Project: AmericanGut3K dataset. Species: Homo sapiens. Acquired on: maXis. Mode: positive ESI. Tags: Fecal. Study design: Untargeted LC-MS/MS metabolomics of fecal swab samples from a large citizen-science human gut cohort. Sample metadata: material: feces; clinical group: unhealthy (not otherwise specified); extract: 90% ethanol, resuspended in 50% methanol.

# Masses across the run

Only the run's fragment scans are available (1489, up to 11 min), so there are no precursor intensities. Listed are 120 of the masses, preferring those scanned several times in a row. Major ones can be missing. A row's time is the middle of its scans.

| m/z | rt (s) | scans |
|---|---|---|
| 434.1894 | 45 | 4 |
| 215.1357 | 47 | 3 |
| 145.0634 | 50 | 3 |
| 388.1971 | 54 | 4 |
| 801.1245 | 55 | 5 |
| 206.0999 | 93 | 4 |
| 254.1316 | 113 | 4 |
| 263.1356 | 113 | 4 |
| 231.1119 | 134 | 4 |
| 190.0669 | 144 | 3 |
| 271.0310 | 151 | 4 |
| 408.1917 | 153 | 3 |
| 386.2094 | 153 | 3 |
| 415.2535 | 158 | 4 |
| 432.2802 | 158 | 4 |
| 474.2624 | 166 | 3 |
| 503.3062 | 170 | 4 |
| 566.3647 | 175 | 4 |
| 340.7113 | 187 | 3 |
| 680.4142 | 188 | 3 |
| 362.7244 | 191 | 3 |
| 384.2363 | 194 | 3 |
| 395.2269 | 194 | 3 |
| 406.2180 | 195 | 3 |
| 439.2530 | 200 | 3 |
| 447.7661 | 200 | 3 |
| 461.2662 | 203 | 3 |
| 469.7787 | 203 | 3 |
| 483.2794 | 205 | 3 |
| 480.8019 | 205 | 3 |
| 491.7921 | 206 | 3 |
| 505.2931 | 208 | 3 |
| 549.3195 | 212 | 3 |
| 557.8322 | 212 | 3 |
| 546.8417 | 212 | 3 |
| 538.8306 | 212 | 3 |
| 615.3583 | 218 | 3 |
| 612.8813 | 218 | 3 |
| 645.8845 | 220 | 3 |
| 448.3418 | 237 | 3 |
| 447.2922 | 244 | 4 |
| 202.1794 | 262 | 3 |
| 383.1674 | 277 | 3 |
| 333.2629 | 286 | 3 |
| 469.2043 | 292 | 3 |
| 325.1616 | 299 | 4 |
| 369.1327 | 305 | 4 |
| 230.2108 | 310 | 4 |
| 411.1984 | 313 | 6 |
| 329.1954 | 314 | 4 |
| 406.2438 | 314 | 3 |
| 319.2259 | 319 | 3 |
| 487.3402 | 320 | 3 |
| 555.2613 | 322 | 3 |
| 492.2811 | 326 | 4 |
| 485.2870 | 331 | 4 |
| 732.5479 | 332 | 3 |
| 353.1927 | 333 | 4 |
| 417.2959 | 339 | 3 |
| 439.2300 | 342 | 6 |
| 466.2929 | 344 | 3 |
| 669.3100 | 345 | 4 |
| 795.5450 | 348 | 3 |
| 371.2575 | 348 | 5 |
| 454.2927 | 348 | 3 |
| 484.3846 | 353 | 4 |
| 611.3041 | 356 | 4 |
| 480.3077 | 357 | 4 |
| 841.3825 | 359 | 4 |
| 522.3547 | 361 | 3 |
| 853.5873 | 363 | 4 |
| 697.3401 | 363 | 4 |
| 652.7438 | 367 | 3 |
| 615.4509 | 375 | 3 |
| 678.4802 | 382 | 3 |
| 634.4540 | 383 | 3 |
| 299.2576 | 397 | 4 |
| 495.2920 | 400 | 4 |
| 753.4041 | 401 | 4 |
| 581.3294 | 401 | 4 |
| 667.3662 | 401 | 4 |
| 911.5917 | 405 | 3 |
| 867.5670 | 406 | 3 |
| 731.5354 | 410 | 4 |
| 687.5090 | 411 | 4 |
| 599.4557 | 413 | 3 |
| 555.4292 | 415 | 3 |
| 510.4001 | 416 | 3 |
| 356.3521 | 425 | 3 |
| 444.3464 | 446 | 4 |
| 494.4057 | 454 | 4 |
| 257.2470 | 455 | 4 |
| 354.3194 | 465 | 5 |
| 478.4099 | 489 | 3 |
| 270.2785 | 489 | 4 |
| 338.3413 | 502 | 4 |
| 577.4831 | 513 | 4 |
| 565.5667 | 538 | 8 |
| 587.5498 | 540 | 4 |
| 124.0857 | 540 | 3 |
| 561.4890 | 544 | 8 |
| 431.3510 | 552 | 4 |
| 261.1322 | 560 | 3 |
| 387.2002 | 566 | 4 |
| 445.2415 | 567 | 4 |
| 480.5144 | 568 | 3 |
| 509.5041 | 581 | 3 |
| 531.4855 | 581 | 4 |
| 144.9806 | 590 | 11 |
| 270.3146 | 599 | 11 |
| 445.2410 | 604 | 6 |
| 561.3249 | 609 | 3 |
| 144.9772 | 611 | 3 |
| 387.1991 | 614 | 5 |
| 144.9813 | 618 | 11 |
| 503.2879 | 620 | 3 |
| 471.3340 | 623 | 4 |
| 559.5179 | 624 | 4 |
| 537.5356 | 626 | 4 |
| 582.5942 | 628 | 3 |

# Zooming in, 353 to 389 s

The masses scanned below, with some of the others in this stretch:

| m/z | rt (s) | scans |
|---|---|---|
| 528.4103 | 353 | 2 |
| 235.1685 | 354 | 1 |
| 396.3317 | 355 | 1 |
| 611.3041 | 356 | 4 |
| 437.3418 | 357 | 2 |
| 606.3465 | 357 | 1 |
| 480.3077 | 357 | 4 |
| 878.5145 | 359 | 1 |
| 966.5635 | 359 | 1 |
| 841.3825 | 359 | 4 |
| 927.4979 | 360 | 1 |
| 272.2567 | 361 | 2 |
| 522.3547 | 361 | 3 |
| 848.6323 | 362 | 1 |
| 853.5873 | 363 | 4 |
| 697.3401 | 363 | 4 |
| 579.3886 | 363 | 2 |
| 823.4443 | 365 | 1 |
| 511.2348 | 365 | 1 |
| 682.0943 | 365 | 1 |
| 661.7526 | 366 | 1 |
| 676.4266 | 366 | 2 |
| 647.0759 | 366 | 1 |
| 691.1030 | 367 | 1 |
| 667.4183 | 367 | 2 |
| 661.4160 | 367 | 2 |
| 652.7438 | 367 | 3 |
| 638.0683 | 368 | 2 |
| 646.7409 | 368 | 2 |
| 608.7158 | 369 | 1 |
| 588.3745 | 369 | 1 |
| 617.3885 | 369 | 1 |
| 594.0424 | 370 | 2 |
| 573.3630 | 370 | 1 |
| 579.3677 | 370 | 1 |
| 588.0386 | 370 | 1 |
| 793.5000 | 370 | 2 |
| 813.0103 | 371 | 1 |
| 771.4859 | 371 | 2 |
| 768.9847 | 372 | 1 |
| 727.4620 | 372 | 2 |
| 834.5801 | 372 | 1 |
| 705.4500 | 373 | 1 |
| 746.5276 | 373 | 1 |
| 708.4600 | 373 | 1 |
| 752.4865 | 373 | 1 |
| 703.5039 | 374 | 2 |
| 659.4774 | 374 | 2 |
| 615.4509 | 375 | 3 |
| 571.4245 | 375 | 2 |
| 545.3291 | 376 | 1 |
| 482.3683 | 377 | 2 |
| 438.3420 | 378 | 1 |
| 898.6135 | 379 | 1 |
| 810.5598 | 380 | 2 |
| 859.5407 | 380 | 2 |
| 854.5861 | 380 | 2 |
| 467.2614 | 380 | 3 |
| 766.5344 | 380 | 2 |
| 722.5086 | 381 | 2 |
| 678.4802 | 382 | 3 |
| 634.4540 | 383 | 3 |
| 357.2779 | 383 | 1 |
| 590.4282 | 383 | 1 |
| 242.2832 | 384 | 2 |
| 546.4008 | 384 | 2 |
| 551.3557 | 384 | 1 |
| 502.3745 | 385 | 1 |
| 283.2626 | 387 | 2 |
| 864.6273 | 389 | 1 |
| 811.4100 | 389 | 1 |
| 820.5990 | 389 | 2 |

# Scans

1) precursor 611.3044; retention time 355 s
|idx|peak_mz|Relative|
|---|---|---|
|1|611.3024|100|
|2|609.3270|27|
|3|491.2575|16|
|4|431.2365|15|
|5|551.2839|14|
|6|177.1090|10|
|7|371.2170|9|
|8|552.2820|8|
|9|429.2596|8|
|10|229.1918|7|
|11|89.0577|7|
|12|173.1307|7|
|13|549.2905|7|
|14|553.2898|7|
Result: Ion formula probably C29H48NaO12+. A better scan would help confirm this.
Peaks:
- 173.1307 C13H17+
- 371.2170 C21H32NaO4+
- 431.2365 C23H36NaO6+
- 491.2575 C25H40NaO8+
- 549.2905 C26H45O12+ loss of C3H3Na
- 551.2839 C29H43O10+
- 611.3024 C29H48NaO12+ precursor

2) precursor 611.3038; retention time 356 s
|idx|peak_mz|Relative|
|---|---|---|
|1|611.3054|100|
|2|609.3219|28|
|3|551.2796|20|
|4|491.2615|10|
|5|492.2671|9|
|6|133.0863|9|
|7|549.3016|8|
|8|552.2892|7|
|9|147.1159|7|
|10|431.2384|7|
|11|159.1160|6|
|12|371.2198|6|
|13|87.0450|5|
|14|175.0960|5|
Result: Losses from the precursor: C2H4O2 to 551.2796, C6H12O6 to 431.2384. Small ions: 159.1160 C12H15+, 147.1159 C11H15+.

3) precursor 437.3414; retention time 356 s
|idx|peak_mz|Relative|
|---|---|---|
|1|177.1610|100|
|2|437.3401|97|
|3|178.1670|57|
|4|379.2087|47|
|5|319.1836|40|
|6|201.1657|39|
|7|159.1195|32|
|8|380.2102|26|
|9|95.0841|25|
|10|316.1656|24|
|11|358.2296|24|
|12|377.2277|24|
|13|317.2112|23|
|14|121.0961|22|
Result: Ion formula probably C30H45O2+. Some main peaks are unassigned, so the spectrum may be mixed.

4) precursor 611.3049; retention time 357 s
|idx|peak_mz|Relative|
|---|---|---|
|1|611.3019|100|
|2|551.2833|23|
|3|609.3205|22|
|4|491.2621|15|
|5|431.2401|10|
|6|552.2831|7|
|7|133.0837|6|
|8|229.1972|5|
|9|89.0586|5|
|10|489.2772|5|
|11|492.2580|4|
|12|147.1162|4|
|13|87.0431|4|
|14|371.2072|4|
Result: Ion formula probably C29H48NaO12+. A better scan would help confirm this.
Peaks:
- 87.0431 C4H7O2+
- 89.0586 C4H9O2+
- 147.1162 C11H15+
- 431.2401 C23H36NaO6+
- 489.2772 C26H42NaO7+
- 491.2621 C27H39O8+
- 551.2833 C29H43O10+
- 611.3019 C29H48NaO12+ precursor

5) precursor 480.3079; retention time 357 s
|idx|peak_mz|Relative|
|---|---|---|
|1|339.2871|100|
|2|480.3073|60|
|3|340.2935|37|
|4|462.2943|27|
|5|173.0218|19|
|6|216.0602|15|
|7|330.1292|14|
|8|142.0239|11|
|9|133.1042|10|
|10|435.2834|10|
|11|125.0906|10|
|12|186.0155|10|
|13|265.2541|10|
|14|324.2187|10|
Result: Level 3: LPE 18:1 | C23H46NO7P | [M+H]+.
Peaks:
- 186.0155 C3H9NO6P+
- 339.2871 C21H39O3+
- 435.2834 C22H44O6P+ loss of CH3NO
- 462.2943 C23H45NO6P+ loss of H2O
- 480.3073 C23H47NO7P+ precursor

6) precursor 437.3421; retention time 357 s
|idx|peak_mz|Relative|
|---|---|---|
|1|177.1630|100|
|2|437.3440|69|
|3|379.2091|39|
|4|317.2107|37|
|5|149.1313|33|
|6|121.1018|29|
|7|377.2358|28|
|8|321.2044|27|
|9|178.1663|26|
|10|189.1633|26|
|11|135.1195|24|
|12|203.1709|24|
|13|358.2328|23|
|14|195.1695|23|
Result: Small ions: 149.1313 C11H17+.

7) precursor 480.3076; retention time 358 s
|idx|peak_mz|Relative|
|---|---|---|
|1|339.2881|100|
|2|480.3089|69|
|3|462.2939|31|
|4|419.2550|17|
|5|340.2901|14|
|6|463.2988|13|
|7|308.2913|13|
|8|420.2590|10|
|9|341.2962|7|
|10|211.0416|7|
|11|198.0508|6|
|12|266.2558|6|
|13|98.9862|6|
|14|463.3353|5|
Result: Fragments are those of a lysophosphatidylethanolamine. Mass fits LPE 18:1, C23H46NO7P, as [M+H]+.
Peaks:
- 198.0508 C5H13NO5P+
- 308.2913 C20H38NO+
- 339.2881 C21H39O3+
- 419.2550 C21H40O6P+ loss of C2H7NO
- 462.2939 C23H45NO6P+ loss of H2O
- 480.3089 C23H47NO7P+ precursor

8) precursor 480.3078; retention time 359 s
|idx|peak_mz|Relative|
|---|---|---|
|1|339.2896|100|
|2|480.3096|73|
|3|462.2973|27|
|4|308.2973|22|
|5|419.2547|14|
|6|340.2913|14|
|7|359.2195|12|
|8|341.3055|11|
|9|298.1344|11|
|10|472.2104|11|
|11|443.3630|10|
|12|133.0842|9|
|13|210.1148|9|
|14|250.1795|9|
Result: lysophosphatidylethanolamine; LPE 18:1; C23H46NO7P; [M+H]+.
Peaks:
- 133.0842 C6H13O3+
- 250.1795 C15H24NO2+
- 339.2896 C21H39O3+
- 419.2547 C21H40O6P+ loss of C2H7NO
- 462.2973 C23H45NO6P+ loss of H2O
- 480.3096 C23H47NO7P+ precursor

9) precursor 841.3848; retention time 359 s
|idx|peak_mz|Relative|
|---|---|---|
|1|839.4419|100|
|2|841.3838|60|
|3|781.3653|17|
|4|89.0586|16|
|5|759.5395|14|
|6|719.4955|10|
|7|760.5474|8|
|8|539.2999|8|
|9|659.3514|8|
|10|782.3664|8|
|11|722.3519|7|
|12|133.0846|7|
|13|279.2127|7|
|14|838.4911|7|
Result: Ion formula probably C41H54N8NaO10+. A better scan would help confirm this.

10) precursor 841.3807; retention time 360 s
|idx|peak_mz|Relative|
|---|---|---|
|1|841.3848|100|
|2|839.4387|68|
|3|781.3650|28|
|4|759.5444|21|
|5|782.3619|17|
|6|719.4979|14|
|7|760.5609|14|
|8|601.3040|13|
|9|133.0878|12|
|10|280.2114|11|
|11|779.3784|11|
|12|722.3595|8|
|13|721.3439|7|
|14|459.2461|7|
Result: Ion formula probably C41H54N8NaO10+. A better scan would help confirm this.

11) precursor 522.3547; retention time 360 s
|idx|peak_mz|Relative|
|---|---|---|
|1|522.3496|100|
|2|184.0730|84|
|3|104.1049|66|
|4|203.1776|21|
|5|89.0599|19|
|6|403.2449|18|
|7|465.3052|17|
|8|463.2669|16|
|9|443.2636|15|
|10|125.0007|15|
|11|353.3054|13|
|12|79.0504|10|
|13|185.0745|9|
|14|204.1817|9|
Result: LPC 18:1, C26H52NO7P, [M+H]+; lysophosphatidylcholine by its class-specific fragments.
Peaks:
- 184.0730 C5H15NO4P+
- 203.1776 C15H23+
- 353.3054 C25H39N+•
- 522.3496 C26H53NO7P+ precursor

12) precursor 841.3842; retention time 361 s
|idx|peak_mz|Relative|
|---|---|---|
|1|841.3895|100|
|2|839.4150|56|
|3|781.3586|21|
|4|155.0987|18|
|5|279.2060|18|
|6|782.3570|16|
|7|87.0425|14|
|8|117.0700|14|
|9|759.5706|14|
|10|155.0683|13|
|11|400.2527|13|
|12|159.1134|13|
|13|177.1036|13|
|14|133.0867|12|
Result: Losses from the precursor: C2H4O2 to 781.3586. Small ions: 117.0700 C9H9+, 87.0425 C4H7O2+.

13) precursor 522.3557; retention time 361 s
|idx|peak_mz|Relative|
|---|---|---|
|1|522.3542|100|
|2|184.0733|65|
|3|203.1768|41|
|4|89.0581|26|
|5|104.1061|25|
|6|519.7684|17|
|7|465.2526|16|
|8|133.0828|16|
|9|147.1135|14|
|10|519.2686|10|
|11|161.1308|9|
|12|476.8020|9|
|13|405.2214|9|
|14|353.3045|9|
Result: Fragments are those of a lysophosphatidylcholine. Mass fits LPC 18:1, C26H52NO7P, as [M+H]+.
Peaks:
- 104.1061 C5H14NO+
- 161.1308 C12H17+
- 184.0733 C5H15NO4P+
- 353.3045 C22H41O3+
- 522.3542 C26H53NO7P+ precursor

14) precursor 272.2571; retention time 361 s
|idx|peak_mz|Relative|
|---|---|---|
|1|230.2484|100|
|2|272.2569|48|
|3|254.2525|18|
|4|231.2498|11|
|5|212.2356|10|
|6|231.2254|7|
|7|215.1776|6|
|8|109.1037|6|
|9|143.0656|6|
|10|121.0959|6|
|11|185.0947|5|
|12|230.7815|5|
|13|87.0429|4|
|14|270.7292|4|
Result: Composition C16H34NO2+; not identified further. A better scan would help confirm this.

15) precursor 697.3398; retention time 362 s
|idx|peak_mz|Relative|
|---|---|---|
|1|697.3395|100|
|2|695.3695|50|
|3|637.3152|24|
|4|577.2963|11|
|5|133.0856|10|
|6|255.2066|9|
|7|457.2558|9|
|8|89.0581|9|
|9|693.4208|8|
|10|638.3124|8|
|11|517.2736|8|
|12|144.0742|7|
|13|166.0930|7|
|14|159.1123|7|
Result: Ion formula probably C33H54NaO14+. A better scan would help confirm this.

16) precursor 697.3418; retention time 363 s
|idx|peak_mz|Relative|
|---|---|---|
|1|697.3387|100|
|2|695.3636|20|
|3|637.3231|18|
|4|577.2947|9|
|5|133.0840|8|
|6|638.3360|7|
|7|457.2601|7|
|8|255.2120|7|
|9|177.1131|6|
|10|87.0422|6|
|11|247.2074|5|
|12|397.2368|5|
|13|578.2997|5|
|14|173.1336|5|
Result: Ion formula probably C33H54NaO14+. A better scan would help confirm this.

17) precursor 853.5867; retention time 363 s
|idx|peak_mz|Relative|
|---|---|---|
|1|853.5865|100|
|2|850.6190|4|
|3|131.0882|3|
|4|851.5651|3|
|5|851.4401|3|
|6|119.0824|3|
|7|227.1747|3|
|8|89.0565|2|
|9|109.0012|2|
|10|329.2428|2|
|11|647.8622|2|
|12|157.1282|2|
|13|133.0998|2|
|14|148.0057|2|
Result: Ion formula probably C42H86NaO15+. This ion alone may not settle the call.

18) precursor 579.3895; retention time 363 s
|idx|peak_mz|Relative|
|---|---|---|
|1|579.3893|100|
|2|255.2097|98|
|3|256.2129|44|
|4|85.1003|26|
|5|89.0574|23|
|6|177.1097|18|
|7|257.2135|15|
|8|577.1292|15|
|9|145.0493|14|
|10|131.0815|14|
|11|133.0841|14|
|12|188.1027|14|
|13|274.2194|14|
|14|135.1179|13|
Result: Ion formula probably C33H55O8+. A better scan would help confirm this.

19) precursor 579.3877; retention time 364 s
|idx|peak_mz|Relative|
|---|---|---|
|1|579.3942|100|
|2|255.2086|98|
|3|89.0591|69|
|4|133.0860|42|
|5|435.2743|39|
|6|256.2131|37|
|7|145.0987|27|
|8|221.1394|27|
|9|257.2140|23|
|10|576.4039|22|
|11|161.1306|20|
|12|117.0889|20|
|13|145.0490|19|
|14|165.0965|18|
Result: Small ions: 133.0860 C6H13O3+, 89.0591 C4H9O2+.

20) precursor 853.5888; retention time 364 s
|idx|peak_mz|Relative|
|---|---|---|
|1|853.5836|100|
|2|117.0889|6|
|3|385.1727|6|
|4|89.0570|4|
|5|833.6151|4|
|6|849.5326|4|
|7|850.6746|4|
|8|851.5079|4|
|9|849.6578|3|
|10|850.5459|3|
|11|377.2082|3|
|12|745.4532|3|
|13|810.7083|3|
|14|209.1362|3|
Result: Ion formula probably C42H86NaO15+. This ion alone may not settle the call.

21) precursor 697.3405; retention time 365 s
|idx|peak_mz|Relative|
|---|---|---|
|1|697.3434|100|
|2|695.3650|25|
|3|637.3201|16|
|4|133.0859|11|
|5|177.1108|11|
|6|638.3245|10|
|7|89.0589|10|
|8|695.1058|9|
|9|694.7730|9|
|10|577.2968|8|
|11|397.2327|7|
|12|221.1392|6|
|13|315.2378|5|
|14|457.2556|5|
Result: Losses from the precursor: C2H4O2 to 637.3201. Small ions: 133.0859 C6H13O3+, 89.0589 C4H9O2+.

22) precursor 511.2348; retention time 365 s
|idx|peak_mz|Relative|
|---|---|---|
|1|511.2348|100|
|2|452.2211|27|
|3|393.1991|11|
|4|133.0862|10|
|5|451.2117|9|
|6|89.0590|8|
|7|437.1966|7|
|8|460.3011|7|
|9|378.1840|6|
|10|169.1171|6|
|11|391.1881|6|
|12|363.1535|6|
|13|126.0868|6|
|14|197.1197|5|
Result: Losses from the precursor: C2H4O2 to 451.2117. Small ions: 89.0590 C4H9O2+.

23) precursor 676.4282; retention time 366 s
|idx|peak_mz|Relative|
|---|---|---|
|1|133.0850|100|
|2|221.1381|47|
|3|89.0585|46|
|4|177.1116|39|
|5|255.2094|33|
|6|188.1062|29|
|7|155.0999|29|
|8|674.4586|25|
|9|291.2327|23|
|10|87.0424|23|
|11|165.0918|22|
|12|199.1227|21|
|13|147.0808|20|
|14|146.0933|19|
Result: Ion formula probably C34H62NO12+. A better scan would help confirm this.

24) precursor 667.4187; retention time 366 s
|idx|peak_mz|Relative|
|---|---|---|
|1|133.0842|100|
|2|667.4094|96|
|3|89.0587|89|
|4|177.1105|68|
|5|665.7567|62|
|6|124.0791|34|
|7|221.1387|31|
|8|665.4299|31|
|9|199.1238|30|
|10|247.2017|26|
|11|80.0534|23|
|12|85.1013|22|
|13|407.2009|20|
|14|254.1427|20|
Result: Small ions: 89.0587 C4H9O2+, 85.1013 C6H13+.

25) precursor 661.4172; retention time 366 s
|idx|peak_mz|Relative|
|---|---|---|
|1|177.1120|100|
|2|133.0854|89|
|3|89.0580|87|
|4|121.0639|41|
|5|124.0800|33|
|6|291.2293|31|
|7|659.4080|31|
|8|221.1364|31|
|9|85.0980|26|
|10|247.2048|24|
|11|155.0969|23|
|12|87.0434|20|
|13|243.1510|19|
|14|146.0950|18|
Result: Small ions: 146.0950 C10H12N+, 133.0854 C6H13O3+, 87.0434 C4H7O2+.

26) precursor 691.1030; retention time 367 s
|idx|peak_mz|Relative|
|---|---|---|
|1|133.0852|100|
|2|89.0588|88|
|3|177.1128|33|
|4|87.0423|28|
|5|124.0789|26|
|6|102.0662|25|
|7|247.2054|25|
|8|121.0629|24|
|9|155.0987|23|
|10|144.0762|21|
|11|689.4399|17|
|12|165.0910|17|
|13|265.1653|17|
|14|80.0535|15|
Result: Small ions: 165.0910 C10H13O2+, 89.0588 C4H9O2+.

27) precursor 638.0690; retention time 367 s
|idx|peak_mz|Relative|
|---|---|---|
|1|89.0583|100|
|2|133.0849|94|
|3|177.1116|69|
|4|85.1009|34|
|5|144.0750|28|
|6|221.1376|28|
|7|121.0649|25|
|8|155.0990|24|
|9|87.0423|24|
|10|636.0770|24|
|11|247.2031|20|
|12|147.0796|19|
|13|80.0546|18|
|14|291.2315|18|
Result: Small ions: 144.0750 C5H10N3O2+, 121.0649 C8H9O+, 89.0583 C4H9O2+, 85.1009 C6H13+.

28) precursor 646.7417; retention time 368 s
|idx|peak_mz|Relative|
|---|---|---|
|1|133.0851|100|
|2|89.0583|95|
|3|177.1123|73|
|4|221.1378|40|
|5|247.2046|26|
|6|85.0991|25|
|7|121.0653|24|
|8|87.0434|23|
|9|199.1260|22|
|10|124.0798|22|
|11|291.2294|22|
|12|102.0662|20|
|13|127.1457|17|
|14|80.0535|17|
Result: Small ions: 89.0583 C4H9O2+, 87.0434 C4H7O2+.

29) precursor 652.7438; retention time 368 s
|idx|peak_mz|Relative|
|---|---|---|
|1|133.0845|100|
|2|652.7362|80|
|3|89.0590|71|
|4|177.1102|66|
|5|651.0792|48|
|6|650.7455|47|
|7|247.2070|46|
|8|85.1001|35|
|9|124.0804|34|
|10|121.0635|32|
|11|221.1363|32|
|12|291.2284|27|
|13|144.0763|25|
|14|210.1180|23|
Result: Small ions: 89.0590 C4H9O2+, 85.1001 C6H13+.

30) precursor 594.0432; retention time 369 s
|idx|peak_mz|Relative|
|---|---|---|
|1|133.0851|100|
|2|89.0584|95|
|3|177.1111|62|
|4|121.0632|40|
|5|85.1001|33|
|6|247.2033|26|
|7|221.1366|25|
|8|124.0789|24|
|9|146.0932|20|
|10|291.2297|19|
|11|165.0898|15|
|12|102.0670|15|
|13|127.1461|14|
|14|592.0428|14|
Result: Small ions: 89.0584 C4H9O2+, 85.1001 C6H13+.

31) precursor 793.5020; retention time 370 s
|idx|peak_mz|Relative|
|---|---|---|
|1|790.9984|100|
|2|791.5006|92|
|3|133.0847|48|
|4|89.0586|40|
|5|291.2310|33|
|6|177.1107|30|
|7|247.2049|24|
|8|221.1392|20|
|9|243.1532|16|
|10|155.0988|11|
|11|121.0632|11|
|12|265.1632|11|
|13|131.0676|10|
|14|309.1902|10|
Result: Small ions: 89.0586 C4H9O2+.

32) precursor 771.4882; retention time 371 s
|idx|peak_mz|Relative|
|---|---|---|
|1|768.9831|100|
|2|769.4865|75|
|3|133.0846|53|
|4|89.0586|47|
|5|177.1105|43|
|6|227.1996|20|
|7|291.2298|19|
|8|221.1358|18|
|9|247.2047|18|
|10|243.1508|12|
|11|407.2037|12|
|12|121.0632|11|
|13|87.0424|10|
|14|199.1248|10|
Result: Ion formula probably C39H72NaO13+. A better scan would help confirm this.
Peaks:
- 89.0586 C4H9O2+
- 121.0632 C8H9O+
- 133.0846 C6H13O3+
- 221.1358 C10H21O5+
- 227.1996 C14H27O2+
- 247.2047 C17H27O+
- 291.2298 C19H31O2+
Ranked candidates for C39H72O13 [M+Na]+:
- 30% CCCCCCCCCc1ccc(OCCOCCOCCOCCOCCOCCOCCOCCOCCOCCOCCOCCO)cc1
- 5% CCCCCCC(C)(C)c1ccc(OCCOCCOCCOCCOCCOCCOCCOCCOCCOCCOCCOCCO)cc1
- 65% other

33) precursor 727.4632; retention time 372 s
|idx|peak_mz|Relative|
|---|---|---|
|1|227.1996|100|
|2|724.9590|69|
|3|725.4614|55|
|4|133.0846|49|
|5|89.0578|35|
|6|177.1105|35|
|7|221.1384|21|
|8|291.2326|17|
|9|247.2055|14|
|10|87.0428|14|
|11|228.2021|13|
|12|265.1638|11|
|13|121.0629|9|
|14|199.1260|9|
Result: Small ions: 87.0428 C4H7O2+.

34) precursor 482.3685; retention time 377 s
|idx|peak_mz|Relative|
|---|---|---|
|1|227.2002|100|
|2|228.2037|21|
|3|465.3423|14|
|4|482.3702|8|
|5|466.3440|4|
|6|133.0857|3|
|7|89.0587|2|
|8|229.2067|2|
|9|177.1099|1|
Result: [M+NH4]+ of C24H48O8; probably CCCCCCCCCCCC(=O)OCCOCCOCCOCCOCCOCCO or a near isomer. Likely class: Fatty Acyls.
Peaks:
- 227.2002 C14H27O2+
- 465.3423 C24H49O8+ loss of NH3
- 482.3702 C24H52NO8+ precursor

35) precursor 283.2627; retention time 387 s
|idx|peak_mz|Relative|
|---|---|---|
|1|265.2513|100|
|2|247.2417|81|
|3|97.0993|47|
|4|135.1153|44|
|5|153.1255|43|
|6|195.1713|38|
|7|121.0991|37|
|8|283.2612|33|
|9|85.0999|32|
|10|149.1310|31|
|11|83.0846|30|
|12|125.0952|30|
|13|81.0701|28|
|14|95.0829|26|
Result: Composition C18H35O2+; not identified further.
Peaks:
- 81.0701 C6H9+
- 83.0846 C6H11+
- 85.0999 C6H13+
- 125.0952 C8H13O+
- 135.1153 C10H15+
- 149.1310 C11H17+
- 153.1255 C10H17O+
- 247.2417 C18H31+ loss of 2 H2O
- 265.2513 C18H33O+ loss of H2O
- 283.2612 C18H35O2+ precursor

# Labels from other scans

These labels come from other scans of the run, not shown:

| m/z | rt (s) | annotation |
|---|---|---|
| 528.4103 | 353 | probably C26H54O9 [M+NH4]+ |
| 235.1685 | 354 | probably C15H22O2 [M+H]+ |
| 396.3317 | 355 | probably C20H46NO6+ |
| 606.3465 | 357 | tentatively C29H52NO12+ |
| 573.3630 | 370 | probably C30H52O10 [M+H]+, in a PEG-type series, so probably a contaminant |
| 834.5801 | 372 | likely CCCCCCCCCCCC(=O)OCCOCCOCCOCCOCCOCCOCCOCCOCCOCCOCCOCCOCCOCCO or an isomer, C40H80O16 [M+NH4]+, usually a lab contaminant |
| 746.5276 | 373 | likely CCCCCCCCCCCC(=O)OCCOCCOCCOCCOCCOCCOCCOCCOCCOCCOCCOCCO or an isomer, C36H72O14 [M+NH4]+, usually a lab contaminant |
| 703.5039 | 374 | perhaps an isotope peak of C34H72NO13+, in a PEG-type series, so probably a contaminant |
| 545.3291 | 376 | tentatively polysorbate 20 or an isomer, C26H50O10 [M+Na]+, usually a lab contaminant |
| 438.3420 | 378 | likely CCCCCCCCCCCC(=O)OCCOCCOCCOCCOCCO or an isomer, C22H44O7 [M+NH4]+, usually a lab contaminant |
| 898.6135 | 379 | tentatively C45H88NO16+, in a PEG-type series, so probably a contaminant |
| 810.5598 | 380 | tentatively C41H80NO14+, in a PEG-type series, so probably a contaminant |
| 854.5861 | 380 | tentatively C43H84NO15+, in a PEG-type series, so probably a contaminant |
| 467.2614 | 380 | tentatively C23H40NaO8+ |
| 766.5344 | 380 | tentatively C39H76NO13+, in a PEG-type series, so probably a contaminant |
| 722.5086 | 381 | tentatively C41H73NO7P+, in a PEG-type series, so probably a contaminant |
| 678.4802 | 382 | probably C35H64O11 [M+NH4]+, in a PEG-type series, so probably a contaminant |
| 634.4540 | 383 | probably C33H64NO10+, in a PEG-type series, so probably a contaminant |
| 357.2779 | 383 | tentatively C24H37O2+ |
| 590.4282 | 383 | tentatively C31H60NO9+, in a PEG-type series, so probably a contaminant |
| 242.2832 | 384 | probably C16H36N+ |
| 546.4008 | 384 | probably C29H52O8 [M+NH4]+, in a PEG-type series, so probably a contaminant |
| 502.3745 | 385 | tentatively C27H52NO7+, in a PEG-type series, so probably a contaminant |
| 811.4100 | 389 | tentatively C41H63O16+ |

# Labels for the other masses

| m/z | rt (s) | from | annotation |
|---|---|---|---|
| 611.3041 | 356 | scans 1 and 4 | tentatively C29H48NaO12+ |
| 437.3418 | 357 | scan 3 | tentatively C30H45O2+ (the spectrum may be mixed) |
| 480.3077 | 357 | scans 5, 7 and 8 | LPE 18:1, C23H46NO7P [M+H]+ |
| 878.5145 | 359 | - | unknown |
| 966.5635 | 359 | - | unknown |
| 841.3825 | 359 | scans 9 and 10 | tentatively C41H54N8NaO10+ |
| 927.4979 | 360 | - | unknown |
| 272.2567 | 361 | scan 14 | probably C16H34NO2+ |
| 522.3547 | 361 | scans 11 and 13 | LPC 18:1, C26H52NO7P [M+H]+ |
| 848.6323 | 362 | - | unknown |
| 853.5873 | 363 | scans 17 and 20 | tentatively C42H86NaO15+ |
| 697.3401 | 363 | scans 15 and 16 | tentatively C33H54NaO14+ |
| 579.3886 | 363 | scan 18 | tentatively C33H55O8+ |
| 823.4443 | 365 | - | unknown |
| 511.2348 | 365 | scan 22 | unknown |
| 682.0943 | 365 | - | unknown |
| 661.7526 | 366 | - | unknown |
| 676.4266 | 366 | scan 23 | tentatively C34H62NO12+ |
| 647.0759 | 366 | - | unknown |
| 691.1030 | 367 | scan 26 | unknown |
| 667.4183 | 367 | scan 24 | unknown |
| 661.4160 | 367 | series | likely an ethoxylated polymer, one of a series 44.026 Da apart in neutral mass |
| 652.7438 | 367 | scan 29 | unknown |
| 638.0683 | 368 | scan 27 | unknown |
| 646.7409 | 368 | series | likely an ethoxylated polymer, one of a series 44.026 Da apart in neutral mass |
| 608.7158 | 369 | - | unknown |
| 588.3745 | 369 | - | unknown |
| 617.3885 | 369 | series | likely an ethoxylated polymer, one of a series 44.026 Da apart in neutral mass |
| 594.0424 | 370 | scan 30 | unknown |
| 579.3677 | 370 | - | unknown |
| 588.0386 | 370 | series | likely an ethoxylated polymer, one of a series 44.026 Da apart in neutral mass |
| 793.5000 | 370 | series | likely an ethoxylated polymer, one of a series 44.026 Da apart in neutral mass |
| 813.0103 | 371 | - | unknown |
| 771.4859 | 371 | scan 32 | tentatively C39H72NaO13+, in a PEG-type series, so probably a contaminant |
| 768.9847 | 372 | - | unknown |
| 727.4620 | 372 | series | likely an ethoxylated polymer, one of a series 44.026 Da apart in neutral mass |
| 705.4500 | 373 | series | likely an ethoxylated polymer, one of a series 44.026 Da apart in neutral mass |
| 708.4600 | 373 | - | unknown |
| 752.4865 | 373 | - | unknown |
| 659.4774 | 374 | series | likely an ethoxylated polymer, one of a series 44.026 Da apart in neutral mass |
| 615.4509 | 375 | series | likely an ethoxylated polymer, one of a series 44.026 Da apart in neutral mass |
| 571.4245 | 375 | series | likely an ethoxylated polymer, one of a series 44.026 Da apart in neutral mass |
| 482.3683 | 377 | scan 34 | likely CCCCCCCCCCCC(=O)OCCOCCOCCOCCOCCOCCO or an isomer, C24H48O8 [M+NH4]+, usually a lab contaminant |
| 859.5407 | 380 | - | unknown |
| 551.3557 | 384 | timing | probably [M+Na]+ of the molecule that gives 546.4008 (C29H52O8), in a PEG-type series, so probably a contaminant |
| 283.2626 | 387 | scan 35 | C18H35O2+ |
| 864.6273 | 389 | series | likely an ethoxylated polymer, one of a series 44.026 Da apart in neutral mass |
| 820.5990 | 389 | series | likely an ethoxylated polymer, one of a series 44.026 Da apart in neutral mass |

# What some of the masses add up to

- At 384 s, 2 masses probably come from one molecule, C29H52O8, in a PEG-type series, so probably a contaminant: 546.4008 [M+NH4]+ and 551.3557 [M+Na]+.